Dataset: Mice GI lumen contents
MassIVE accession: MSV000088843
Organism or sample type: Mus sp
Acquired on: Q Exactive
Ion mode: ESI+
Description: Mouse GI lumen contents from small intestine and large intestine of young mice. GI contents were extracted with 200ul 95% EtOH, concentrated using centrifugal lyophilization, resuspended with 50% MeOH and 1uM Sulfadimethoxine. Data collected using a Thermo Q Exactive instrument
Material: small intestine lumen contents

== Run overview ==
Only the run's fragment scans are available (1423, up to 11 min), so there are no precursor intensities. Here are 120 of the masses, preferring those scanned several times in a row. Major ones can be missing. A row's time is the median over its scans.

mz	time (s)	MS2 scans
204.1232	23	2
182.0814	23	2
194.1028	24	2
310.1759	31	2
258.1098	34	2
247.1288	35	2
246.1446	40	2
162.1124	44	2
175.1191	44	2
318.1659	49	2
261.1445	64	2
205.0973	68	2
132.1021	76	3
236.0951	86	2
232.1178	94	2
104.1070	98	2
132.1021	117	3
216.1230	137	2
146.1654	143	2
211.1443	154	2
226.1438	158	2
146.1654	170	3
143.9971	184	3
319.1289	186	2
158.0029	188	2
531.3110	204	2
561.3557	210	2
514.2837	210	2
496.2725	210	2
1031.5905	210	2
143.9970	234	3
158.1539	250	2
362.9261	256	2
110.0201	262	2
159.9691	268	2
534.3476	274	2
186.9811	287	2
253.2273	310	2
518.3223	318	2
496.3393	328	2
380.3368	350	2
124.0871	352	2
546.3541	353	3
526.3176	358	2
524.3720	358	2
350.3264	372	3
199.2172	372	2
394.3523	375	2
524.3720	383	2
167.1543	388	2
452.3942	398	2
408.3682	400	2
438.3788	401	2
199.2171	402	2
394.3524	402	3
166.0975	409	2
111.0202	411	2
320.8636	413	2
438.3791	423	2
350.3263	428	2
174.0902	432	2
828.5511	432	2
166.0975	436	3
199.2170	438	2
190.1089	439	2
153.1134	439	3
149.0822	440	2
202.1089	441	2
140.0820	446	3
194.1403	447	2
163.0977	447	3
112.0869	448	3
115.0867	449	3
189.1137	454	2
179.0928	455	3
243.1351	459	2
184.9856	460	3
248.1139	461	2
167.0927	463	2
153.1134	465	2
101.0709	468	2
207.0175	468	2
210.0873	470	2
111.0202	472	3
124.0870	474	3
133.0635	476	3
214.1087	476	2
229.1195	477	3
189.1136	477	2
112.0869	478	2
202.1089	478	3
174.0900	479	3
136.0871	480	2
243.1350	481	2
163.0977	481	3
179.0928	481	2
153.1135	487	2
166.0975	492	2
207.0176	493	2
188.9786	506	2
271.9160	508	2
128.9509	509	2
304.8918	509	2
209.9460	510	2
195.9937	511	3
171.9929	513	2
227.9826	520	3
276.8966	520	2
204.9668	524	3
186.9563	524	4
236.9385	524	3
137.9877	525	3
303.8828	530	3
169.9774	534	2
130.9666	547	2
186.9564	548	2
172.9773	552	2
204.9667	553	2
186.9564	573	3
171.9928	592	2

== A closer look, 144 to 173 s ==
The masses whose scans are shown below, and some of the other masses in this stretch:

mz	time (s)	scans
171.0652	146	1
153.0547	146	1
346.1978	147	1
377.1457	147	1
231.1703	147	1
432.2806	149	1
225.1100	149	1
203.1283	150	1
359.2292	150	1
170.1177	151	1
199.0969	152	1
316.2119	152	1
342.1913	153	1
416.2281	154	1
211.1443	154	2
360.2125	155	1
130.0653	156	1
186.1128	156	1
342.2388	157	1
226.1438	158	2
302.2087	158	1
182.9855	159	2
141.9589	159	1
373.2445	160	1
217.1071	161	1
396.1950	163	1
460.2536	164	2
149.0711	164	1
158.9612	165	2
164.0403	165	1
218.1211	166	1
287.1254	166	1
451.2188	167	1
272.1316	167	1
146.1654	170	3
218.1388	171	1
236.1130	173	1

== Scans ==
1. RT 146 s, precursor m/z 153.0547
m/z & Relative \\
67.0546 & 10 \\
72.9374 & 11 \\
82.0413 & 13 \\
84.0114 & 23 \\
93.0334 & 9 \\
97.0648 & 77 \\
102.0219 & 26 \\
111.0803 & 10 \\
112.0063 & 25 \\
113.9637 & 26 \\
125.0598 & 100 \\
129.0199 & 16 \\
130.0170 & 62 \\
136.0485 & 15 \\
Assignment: Ion formula C8H9O3+; adduct and structure open. Much of the strong signal is not assigned to this ion.

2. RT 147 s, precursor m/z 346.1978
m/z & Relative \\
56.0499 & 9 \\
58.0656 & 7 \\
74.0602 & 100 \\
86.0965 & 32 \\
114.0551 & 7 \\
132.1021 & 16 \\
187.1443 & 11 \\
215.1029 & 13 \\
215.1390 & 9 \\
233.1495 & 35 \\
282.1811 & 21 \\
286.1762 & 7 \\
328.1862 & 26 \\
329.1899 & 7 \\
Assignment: Ion C15H28N3O6+, likely [M+H]+ of C15H27N3O6; structure open. Confidence 0.97. Class: Carboxylic acids and derivatives.
Peak formulas, by exact mass:
  328.1862 = C15H26N3O5+ loss of H2O
  286.1762 = C13H24N3O4+ loss of C2H4O2
  282.1811 = C14H24N3O3+ loss of CH2O2 + H2O
  233.1495 = C10H21N2O4+
  215.1390 = C10H19N2O3+
  215.1029 = C9H15N2O4+
  187.1443 = C9H19N2O2+
  132.1021 = C6H14NO2+
  114.0551 = C5H8NO2+
  86.0965 = C5H12N+
  74.0602 = C3H8NO+
  58.0656 = C3H8N+
  56.0499 = C3H6N+

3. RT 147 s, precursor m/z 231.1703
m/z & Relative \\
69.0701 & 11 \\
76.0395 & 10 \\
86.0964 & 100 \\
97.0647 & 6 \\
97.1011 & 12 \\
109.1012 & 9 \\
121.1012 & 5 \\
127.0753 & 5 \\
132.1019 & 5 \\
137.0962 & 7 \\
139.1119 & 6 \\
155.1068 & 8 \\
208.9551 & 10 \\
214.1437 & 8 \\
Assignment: Ion C11H23N2O3+, likely [M+H]+ of C11H22N2O3; structure open. Confidence 0.95.
Peak formulas, by exact mass:
  214.1437 = C11H20NO3+ loss of NH3
  155.1068 = C9H15O2+ loss of C2H8N2O
  139.1119 = C9H15O+ loss of C2H8N2O2
  137.0962 = C9H13O+
  132.1019 = C6H14NO2+ loss of C5H9NO
  127.0753 = C7H11O2+
  121.1012 = C9H13+
  109.1012 = C8H13+
  97.1011 = C7H13+
  97.0647 = C6H9O+
  86.0964 = C5H12N+
  76.0395 = C2H6NO2+
  69.0701 = C5H9+

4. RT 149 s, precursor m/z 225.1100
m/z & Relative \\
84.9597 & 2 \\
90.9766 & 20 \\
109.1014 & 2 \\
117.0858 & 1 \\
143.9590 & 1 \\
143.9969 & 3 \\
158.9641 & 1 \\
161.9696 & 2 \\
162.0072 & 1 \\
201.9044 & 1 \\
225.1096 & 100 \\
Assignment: Ion formula C10H18NaO4+; adduct and structure open. This ion alone may not settle the call.

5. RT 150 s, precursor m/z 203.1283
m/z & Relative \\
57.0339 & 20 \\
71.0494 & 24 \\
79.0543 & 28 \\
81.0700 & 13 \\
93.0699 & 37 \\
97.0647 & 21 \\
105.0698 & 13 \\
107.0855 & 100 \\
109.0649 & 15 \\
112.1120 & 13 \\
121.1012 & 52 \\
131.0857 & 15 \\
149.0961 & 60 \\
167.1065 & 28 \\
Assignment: Ion C10H19O4+, likely [M+H]+ of C10H18O4; structure open. Confidence 0.94.
Peak formulas, by exact mass:
  167.1065 = C10H15O2+ loss of 2 H2O
  149.0961 = C10H13O+ loss of 3 H2O
  131.0857 = C10H11+
  121.1012 = C9H13+
  109.0649 = C7H9O+
  107.0855 = C8H11+
  105.0698 = C8H9+
  97.0647 = C6H9O+
  93.0699 = C7H9+
  81.0700 = C6H9+
  79.0543 = C6H7+
  71.0494 = C4H7O+
  57.0339 = C3H5O+

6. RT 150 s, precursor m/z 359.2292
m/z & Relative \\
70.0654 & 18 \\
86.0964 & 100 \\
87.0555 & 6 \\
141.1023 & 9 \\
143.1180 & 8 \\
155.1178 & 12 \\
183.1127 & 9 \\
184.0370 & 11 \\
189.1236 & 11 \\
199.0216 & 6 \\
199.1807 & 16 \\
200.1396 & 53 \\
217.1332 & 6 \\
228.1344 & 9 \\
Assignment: [M+H]+ of C16H30N4O5; a weak lead is Asn-Ile-Leu, CCC(C)C(NC(=O)C(N)CC(N)=O)C(=O)NC(CC(C)C)C(=O)O or something close to it. Confidence 0.51.
Peak formulas, by exact mass:
  228.1344 = C10H18N3O3+
  217.1332 = C13H17N2O+
  200.1396 = C9H18N3O2+
  199.1807 = C11H23N2O+
  189.1236 = C8H17N2O3+
  184.0370 = C8H8O5+•
  183.1127 = C9H15N2O2+
  155.1178 = C8H15N2O+
  143.1180 = C7H15N2O+
  141.1023 = C7H13N2O+
  87.0555 = C3H7N2O+
  86.0964 = C5H12N+
  70.0654 = C4H8N+

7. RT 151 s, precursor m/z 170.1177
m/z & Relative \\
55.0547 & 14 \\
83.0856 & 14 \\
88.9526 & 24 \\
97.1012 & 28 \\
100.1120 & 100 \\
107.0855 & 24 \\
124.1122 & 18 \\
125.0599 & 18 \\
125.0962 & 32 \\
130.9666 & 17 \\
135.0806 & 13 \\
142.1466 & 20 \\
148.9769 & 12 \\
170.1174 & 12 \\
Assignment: Ion formula C9H16NO2+; adduct and structure open. Confidence 1.00.
Peak formulas, by exact mass:
  170.1174 = C9H16NO2+ precursor
  135.0806 = C9H11O+ loss of H2O + NH3
  125.0962 = C8H13O+ loss of CH3NO
  125.0599 = C7H9O2+ loss of C2H7N
  124.1122 = C8H14N+ loss of CH2O2
  107.0855 = C8H11+ loss of CH5NO2
  100.1120 = C6H14N+ loss of C3H2O2
  97.1012 = C7H13+ loss of C2H3NO2
  83.0856 = C6H11+ loss of C3H5NO2
  55.0547 = C4H7+

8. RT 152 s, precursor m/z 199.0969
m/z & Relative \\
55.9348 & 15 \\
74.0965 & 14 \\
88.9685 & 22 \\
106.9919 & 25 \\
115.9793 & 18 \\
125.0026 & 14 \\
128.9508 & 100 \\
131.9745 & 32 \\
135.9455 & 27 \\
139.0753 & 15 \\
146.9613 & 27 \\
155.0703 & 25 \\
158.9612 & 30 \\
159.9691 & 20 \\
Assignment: Ion formula C10H15O4+; adduct and structure open. A better scan would help confirm this. Much of the strong signal is not assigned to this ion.

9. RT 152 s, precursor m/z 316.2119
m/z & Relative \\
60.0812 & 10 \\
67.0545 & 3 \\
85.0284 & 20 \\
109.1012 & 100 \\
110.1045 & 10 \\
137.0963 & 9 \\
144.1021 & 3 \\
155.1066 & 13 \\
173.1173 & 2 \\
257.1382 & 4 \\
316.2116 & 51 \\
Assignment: Ion formula C16H30NO5+; adduct and structure open. Confidence 1.00.
Peak formulas, by exact mass:
  316.2116 = C16H30NO5+ precursor
  257.1382 = C13H21O5+ loss of C3H9N
  155.1066 = C9H15O2+
  137.0963 = C9H13O+
  109.1012 = C8H13+
  85.0284 = C4H5O2+
  60.0812 = C3H10N+

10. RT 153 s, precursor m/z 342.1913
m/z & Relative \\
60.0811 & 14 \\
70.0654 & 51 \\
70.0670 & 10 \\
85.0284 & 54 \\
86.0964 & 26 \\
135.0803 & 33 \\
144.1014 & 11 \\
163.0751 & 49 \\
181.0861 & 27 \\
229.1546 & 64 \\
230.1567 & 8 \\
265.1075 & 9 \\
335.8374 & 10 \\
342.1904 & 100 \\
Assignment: Fragments are those of a acylcarnitine. Mass fits CAR 10:3;O2, C17H27NO6, as [M+H]+.
Peak formulas, by exact mass:
  342.1904 = C17H28NO6+ precursor
  265.1075 = C14H17O5+
  181.0861 = C10H13O3+
  163.0751 = C10H11O2+
  144.1014 = C7H14NO2+
  135.0803 = C9H11O+
  86.0964 = C5H12N+
  85.0284 = C4H5O2+
  70.0654 = C4H8N+
  60.0811 = C3H10N+

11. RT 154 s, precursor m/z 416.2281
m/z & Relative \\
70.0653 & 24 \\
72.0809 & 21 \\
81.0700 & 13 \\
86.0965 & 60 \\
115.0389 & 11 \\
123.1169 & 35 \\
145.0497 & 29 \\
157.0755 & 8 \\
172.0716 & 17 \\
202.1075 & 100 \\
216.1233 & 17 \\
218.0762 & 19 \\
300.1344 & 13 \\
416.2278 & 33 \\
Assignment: Ion C20H34NO8+, likely [M+H]+ of C20H33NO8; structure open. A better scan would help confirm this. Confidence 0.88.
Peak formulas, by exact mass:
  416.2278 = C20H34NO8+ precursor
  216.1233 = C10H18NO4+
  202.1075 = C9H16NO4+
  145.0497 = C6H9O4+
  123.1169 = C9H15+
  115.0389 = C5H7O3+
  86.0965 = C5H12N+
  81.0700 = C6H9+
  72.0809 = C4H10N+
  70.0653 = C4H8N+

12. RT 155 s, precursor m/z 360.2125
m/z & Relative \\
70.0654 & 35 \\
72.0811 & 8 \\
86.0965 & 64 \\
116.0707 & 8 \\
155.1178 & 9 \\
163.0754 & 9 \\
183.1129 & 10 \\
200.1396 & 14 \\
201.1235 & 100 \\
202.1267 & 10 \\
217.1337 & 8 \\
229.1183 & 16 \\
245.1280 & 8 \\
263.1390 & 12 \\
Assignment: [M+H]+ of C16H29N3O6; a weak lead is Asp-Ile-Ile, CCC(C)C(NC(=O)C(NC(=O)C(N)CC(=O)O)C(C)CC)C(=O)O or something close to it. Confidence 0.51.
Peak formulas, by exact mass:
  263.1390 = C14H19N2O3+
  245.1280 = C14H17N2O2+
  229.1183 = C10H17N2O4+
  217.1337 = C13H17N2O+
  201.1235 = C9H17N2O3+
  200.1396 = C9H18N3O2+
  183.1129 = C9H15N2O2+
  163.0754 = C10H11O2+
  155.1178 = C8H15N2O+
  116.0707 = C5H10NO2+
  86.0965 = C5H12N+
  72.0811 = C4H10N+
  70.0654 = C4H8N+

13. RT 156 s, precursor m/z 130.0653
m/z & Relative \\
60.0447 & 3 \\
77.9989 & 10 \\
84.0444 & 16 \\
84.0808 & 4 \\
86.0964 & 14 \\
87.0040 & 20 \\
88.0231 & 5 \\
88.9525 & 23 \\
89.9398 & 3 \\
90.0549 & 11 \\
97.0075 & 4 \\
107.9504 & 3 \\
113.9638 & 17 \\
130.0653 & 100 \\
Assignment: Tentative composition C9H8N+. May be an in-source fragment. Much of the strong signal is not assigned to this ion.

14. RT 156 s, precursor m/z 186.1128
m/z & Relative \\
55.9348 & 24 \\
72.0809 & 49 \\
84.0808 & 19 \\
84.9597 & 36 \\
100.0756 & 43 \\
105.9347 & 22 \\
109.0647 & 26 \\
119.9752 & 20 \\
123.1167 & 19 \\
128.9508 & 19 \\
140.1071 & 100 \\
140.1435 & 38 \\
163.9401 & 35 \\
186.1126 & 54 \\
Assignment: Tentative composition C9H16NO3+. Confidence 0.60.
Peak formulas, by exact mass:
  186.1126 = C9H16NO3+ precursor
  140.1071 = C8H14NO+ loss of CH2O2
  109.0647 = C7H9O+ loss of C2H7NO2
  100.0756 = C5H10NO+ loss of C4H6O2
  84.0808 = C5H10N+
  72.0809 = C4H10N+

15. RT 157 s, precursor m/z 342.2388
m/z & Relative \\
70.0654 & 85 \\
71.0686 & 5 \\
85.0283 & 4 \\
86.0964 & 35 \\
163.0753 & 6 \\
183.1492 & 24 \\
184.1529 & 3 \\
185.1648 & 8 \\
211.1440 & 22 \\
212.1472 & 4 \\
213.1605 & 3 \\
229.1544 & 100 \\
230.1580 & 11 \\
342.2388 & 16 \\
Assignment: [M+H]+, C17H31N3O4, CCC(C)C(N)C(=O)N1CCCC1C(=O)NC(C(=O)O)C(C)CC, diprotin A [level 2] Stereochemistry is not determined.
Peak formulas, by exact mass:
  342.2388 = C17H32N3O4+ precursor
  229.1544 = C11H21N2O3+
  211.1440 = C11H19N2O2+
  183.1492 = C10H19N2O+
  163.0753 = C10H11O2+
  86.0964 = C5H12N+
  70.0654 = C4H8N+

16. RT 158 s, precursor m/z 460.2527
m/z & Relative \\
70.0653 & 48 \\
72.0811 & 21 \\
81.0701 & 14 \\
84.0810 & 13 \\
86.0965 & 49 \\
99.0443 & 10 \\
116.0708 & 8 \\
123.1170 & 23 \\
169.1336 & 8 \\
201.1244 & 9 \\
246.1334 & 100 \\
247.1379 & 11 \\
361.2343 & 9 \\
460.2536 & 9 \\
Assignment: Ion C22H38NO9+, likely [M+H]+ of C22H37NO9; structure open. A better scan would help confirm this. Confidence 0.70.
Ranked candidates for C22H37NO9 [M+H]+:
  COC(=O)CCC(=O)OC1CC(C)(C)N(CCOC(=O)CCC(=O)OCCO)C(C)(C)C1 (in silico) 0.13
  other 0.87
Peak formulas, by exact mass:
  460.2536 = C22H38NO9+ precursor
  246.1334 = C11H20NO5+
  123.1170 = C9H15+
  116.0708 = C5H10NO2+
  99.0443 = C5H7O2+
  86.0965 = C5H12N+
  84.0810 = C5H10N+
  81.0701 = C6H9+
  72.0811 = C4H10N+
  70.0653 = C4H8N+

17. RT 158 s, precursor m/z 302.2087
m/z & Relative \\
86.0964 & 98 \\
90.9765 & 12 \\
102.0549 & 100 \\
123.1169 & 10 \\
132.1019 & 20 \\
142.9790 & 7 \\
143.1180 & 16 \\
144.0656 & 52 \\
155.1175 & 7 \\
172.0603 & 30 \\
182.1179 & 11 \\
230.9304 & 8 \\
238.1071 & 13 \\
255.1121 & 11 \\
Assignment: Fragments with one fitting formula: 155.1175 C8H15N2O+, 144.0656 C6H10NO3+, 143.1180 C7H15N2O+, 132.1019 C6H14NO2+, 123.1169 C9H15+, 102.0549 C4H8NO2+, 86.0964 C5H12N+. Often a marker: 86.0964 (leucine or isoleucine immonium); isomers are possible.

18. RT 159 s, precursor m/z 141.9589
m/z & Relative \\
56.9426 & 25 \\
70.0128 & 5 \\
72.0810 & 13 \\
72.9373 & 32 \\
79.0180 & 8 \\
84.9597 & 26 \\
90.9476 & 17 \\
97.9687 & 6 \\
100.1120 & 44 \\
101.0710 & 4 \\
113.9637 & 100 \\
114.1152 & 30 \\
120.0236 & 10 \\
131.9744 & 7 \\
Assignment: Likely inorganic or metal-containing ion. Confidence 0.80.

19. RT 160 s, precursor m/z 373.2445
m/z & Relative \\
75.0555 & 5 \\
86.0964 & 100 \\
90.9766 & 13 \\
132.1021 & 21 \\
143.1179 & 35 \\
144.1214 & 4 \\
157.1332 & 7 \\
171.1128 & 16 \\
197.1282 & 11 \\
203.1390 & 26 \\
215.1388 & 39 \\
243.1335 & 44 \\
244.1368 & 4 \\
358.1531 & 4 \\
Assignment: Ion C17H33N4O5+, likely [M+H]+ of C17H32N4O5; structure open. Confidence 0.92.
Peak formulas, by exact mass:
  243.1335 = C11H19N2O4+
  215.1388 = C10H19N2O3+
  203.1390 = C9H19N2O3+
  197.1282 = C10H17N2O2+
  171.1128 = C8H15N2O2+
  157.1332 = C8H17N2O+
  143.1179 = C7H15N2O+
  132.1021 = C6H14NO2+
  86.0964 = C5H12N+
  75.0555 = C2H7N2O+

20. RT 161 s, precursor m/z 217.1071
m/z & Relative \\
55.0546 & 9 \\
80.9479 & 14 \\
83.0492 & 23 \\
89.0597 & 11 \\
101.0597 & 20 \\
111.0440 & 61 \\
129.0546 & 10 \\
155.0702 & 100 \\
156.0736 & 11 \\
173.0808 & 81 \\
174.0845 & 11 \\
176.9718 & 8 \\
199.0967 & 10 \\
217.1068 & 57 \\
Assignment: Ion formula C10H17O5+; adduct and structure open. Confidence 0.99.
Peak formulas, by exact mass:
  217.1068 = C10H17O5+ precursor
  199.0967 = C10H15O4+ loss of H2O
  173.0808 = C8H13O4+ loss of C2H4O
  155.0702 = C8H11O3+ loss of C2H6O2
  129.0546 = C6H9O3+ loss of C4H8O2
  111.0440 = C6H7O2+
  101.0597 = C5H9O2+
  89.0597 = C4H9O2+
  83.0492 = C5H7O+
  55.0546 = C4H7+

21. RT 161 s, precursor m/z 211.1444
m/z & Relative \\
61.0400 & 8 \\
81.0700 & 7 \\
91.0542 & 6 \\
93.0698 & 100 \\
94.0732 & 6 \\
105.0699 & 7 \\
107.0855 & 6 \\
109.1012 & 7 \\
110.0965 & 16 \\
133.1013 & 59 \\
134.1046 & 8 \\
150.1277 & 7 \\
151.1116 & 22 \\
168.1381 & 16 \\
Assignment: Ion formula C11H19N2O2+; adduct and structure open. Confidence 0.99.
Peak formulas, by exact mass:
  168.1381 = C10H18NO+ loss of HNCO
  151.1116 = C10H15O+ loss of CH4N2O
  150.1277 = C10H16N+ loss of CH3NO2
  133.1013 = C10H13+ loss of CH6N2O2
  110.0965 = C7H12N+
  109.1012 = C8H13+
  107.0855 = C8H11+
  105.0699 = C8H9+
  93.0698 = C7H9+
  91.0542 = C7H7+
  81.0700 = C6H9+

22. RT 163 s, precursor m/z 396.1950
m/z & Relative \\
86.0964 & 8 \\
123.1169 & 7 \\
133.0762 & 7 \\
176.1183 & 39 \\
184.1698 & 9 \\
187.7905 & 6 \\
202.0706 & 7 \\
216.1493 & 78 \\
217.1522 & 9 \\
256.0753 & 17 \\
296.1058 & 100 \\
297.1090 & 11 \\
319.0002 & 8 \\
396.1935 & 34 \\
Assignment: Fragments with one fitting formula: 133.0762 C8H9N2+, 123.1169 C9H15+, 86.0964 C5H12N+. Tentative formulas, best first: C19H30N3O4S+ 0.38.

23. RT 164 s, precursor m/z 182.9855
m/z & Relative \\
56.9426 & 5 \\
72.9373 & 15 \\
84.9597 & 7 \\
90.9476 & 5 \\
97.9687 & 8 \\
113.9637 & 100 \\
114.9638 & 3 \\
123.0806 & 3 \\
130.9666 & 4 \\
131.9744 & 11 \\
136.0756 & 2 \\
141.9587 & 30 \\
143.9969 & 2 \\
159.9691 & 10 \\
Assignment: Likely inorganic or metal-containing ion. Confidence 0.80.

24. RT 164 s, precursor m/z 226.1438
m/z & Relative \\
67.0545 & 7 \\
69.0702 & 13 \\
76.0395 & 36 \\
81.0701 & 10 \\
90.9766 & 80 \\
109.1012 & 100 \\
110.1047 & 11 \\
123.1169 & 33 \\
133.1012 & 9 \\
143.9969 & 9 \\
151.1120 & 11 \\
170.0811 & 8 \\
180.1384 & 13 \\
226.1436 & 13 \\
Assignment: Ion C12H20NO3+, likely [M+H]+ of C12H19NO3; structure open. Confidence 0.71.
Peak formulas, by exact mass:
  226.1436 = C12H20NO3+ precursor
  180.1384 = C11H18NO+ loss of CH2O2
  170.0811 = C8H12NO3+ loss of C4H8
  151.1120 = C10H15O+ loss of C2H5NO2
  133.1012 = C10H13+ loss of C2H7NO3
  123.1169 = C9H15+
  109.1012 = C8H13+
  81.0701 = C6H9+
  76.0395 = C2H6NO2+
  69.0702 = C5H9+
  67.0545 = C5H7+

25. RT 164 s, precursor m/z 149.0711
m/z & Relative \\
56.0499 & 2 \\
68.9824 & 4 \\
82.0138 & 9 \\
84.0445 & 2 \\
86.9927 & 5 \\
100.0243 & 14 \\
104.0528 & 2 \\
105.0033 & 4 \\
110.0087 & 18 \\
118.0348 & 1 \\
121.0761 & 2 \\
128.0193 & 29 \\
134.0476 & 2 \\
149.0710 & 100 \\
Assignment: Tentative composition C8H9N2O+. The call may need more than this one scan.

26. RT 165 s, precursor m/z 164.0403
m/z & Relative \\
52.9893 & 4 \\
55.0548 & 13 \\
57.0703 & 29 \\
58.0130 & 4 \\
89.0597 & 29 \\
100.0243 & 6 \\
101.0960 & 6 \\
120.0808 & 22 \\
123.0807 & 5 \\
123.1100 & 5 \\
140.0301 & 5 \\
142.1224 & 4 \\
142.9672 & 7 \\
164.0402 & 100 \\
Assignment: Precursor loses CH2O2 + H2O to 100.0243.

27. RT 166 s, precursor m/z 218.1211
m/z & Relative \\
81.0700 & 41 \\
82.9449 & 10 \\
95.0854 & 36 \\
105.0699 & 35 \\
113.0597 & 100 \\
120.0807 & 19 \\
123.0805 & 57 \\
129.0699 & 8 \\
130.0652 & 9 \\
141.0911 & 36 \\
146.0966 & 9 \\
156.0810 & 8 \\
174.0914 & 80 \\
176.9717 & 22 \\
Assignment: Tentative composition C10H20NO2S+. The call may need more than this one scan. Confidence 0.81.
Peak formulas, by exact mass:
  146.0966 = C10H12N+
  141.0911 = C8H13O2+ loss of C2H7NS
  123.0805 = C8H11O+
  120.0807 = C8H10N+
  113.0597 = C6H9O2+
  105.0699 = C8H9+
  95.0854 = C7H11+
  81.0700 = C6H9+

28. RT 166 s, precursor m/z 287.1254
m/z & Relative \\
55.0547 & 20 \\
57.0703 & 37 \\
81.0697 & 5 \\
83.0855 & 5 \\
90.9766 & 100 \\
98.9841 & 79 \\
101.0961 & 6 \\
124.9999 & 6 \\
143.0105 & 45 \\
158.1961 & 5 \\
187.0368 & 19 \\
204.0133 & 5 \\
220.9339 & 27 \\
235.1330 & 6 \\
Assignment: Tentative composition C10H24O7P+. Confidence 0.59.
Ranked candidates for C10H23O7P [M+H]+:
  butyl 2-[2-(2-hydroxyethoxy)ethoxy]ethyl hydrogen phosphate, CCCCOP(=O)(O)OCCOCCOCCO 0.34
  2-octoxyperoxyethyl dihydrogen phosphate, CCCCCCCCOOOCCOP(=O)(O)O 0.05
  other 0.61
Peak formulas, by exact mass:
  187.0368 = C4H12O6P+
  143.0105 = C2H8O5P+
  124.9999 = C2H6O4P+
  101.0961 = C6H13O+
  98.9841 = H4O4P+
  83.0855 = C6H11+
  81.0697 = C6H9+
  57.0703 = C4H9+
  55.0547 = C4H7+

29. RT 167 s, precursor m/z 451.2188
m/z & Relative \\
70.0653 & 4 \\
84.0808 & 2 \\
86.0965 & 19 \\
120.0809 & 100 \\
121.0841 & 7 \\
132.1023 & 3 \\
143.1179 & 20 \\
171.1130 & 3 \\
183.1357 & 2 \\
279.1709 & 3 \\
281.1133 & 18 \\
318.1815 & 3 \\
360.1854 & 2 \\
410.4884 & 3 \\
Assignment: Ion C21H31N4O7+, likely [M+H]+ of C21H30N4O7; structure open. Confidence 0.98. Class: Polypeptides.
Peak formulas, by exact mass:
  281.1133 = C13H17N2O5+
  143.1179 = C7H15N2O+
  120.0809 = C8H10N+
  86.0965 = C5H12N+
  70.0653 = C4H8N+

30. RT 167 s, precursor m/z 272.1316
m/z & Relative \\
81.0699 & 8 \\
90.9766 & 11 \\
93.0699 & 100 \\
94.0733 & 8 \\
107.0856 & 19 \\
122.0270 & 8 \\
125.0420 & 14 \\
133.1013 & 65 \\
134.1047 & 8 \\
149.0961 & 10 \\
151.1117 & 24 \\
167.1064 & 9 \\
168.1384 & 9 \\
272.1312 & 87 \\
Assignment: Tentative composition C13H22NO3S+. Confidence 0.78.
Peak formulas, by exact mass:
  272.1312 = C13H22NO3S+ precursor
  168.1384 = C10H18NO+
  167.1064 = C10H15O2+
  151.1117 = C10H15O+
  149.0961 = C10H13O+
  133.1013 = C10H13+
  125.0420 = C7H9S+
  122.0270 = C3H8NO2S+
  107.0856 = C8H11+
  93.0699 = C7H9+
  81.0699 = C6H9+

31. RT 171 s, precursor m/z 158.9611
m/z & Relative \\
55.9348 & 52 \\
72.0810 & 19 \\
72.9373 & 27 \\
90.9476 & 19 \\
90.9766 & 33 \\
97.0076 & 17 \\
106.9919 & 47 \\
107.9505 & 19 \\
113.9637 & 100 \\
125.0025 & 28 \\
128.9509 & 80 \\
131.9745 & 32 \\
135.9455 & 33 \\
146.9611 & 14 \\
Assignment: Likely inorganic or metal-containing ion. Confidence 0.80.

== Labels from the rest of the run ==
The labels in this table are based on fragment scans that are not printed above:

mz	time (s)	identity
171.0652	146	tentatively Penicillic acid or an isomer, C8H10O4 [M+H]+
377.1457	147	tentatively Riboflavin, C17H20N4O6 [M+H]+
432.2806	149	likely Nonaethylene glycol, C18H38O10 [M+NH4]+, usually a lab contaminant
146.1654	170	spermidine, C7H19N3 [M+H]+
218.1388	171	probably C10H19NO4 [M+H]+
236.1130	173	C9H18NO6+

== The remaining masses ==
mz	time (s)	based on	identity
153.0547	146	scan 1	probably C8H9O3+ (the spectrum may be mixed)
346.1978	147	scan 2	probably C15H27N3O6 [M+H]+
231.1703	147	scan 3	probably C11H22N2O3 [M+H]+
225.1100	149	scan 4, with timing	probably [M+Na]+ of the molecule that gives 203.1283 (C10H18O4)
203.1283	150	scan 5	probably C10H18O4 [M+H]+
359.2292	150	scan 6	tentatively Asn-Ile-Leu or an isomer, C16H30N4O5 [M+H]+
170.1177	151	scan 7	C9H16NO2+
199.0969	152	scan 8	probably C10H15O4+ (the spectrum may be mixed)
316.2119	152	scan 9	C16H30NO5+
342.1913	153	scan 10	CAR 10:3;O2, C17H27NO6 [M+H]+
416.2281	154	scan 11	probably C20H33NO8 [M+H]+
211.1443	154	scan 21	C11H19N2O2+
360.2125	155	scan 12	tentatively Asp-Ile-Ile or an isomer, C16H29N3O6 [M+H]+
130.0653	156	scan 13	tentatively C9H8N+ (the spectrum may be mixed)
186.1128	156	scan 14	tentatively C9H16NO3+
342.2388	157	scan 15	putatively diprotin A or an isomer, C17H31N3O4 [M+H]+
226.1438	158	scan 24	probably C12H19NO3 [M+H]+
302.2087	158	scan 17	unassigned
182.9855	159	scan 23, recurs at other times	probably an inorganic or metal-containing ion (perhaps background, or a peak's tail)
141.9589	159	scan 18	probably an inorganic or metal-containing ion
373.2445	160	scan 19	probably C17H32N4O5 [M+H]+
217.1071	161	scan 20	C10H17O5+
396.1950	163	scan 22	unassigned
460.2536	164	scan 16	probably C22H37NO9 [M+H]+
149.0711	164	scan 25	tentatively C8H9N2O+
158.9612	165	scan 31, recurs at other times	probably an inorganic or metal-containing ion (perhaps background, or a peak's tail)
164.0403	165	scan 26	unassigned
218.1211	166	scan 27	tentatively C10H20NO2S+
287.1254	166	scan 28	tentatively C10H24O7P+
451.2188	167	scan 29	probably C21H30N4O7 [M+H]+
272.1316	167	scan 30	tentatively C13H22NO3S+

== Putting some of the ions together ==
- At 150 s, 2 masses probably come from one molecule, C10H18O4: 203.1283 [M+H]+ and 225.1100 [M+Na]+.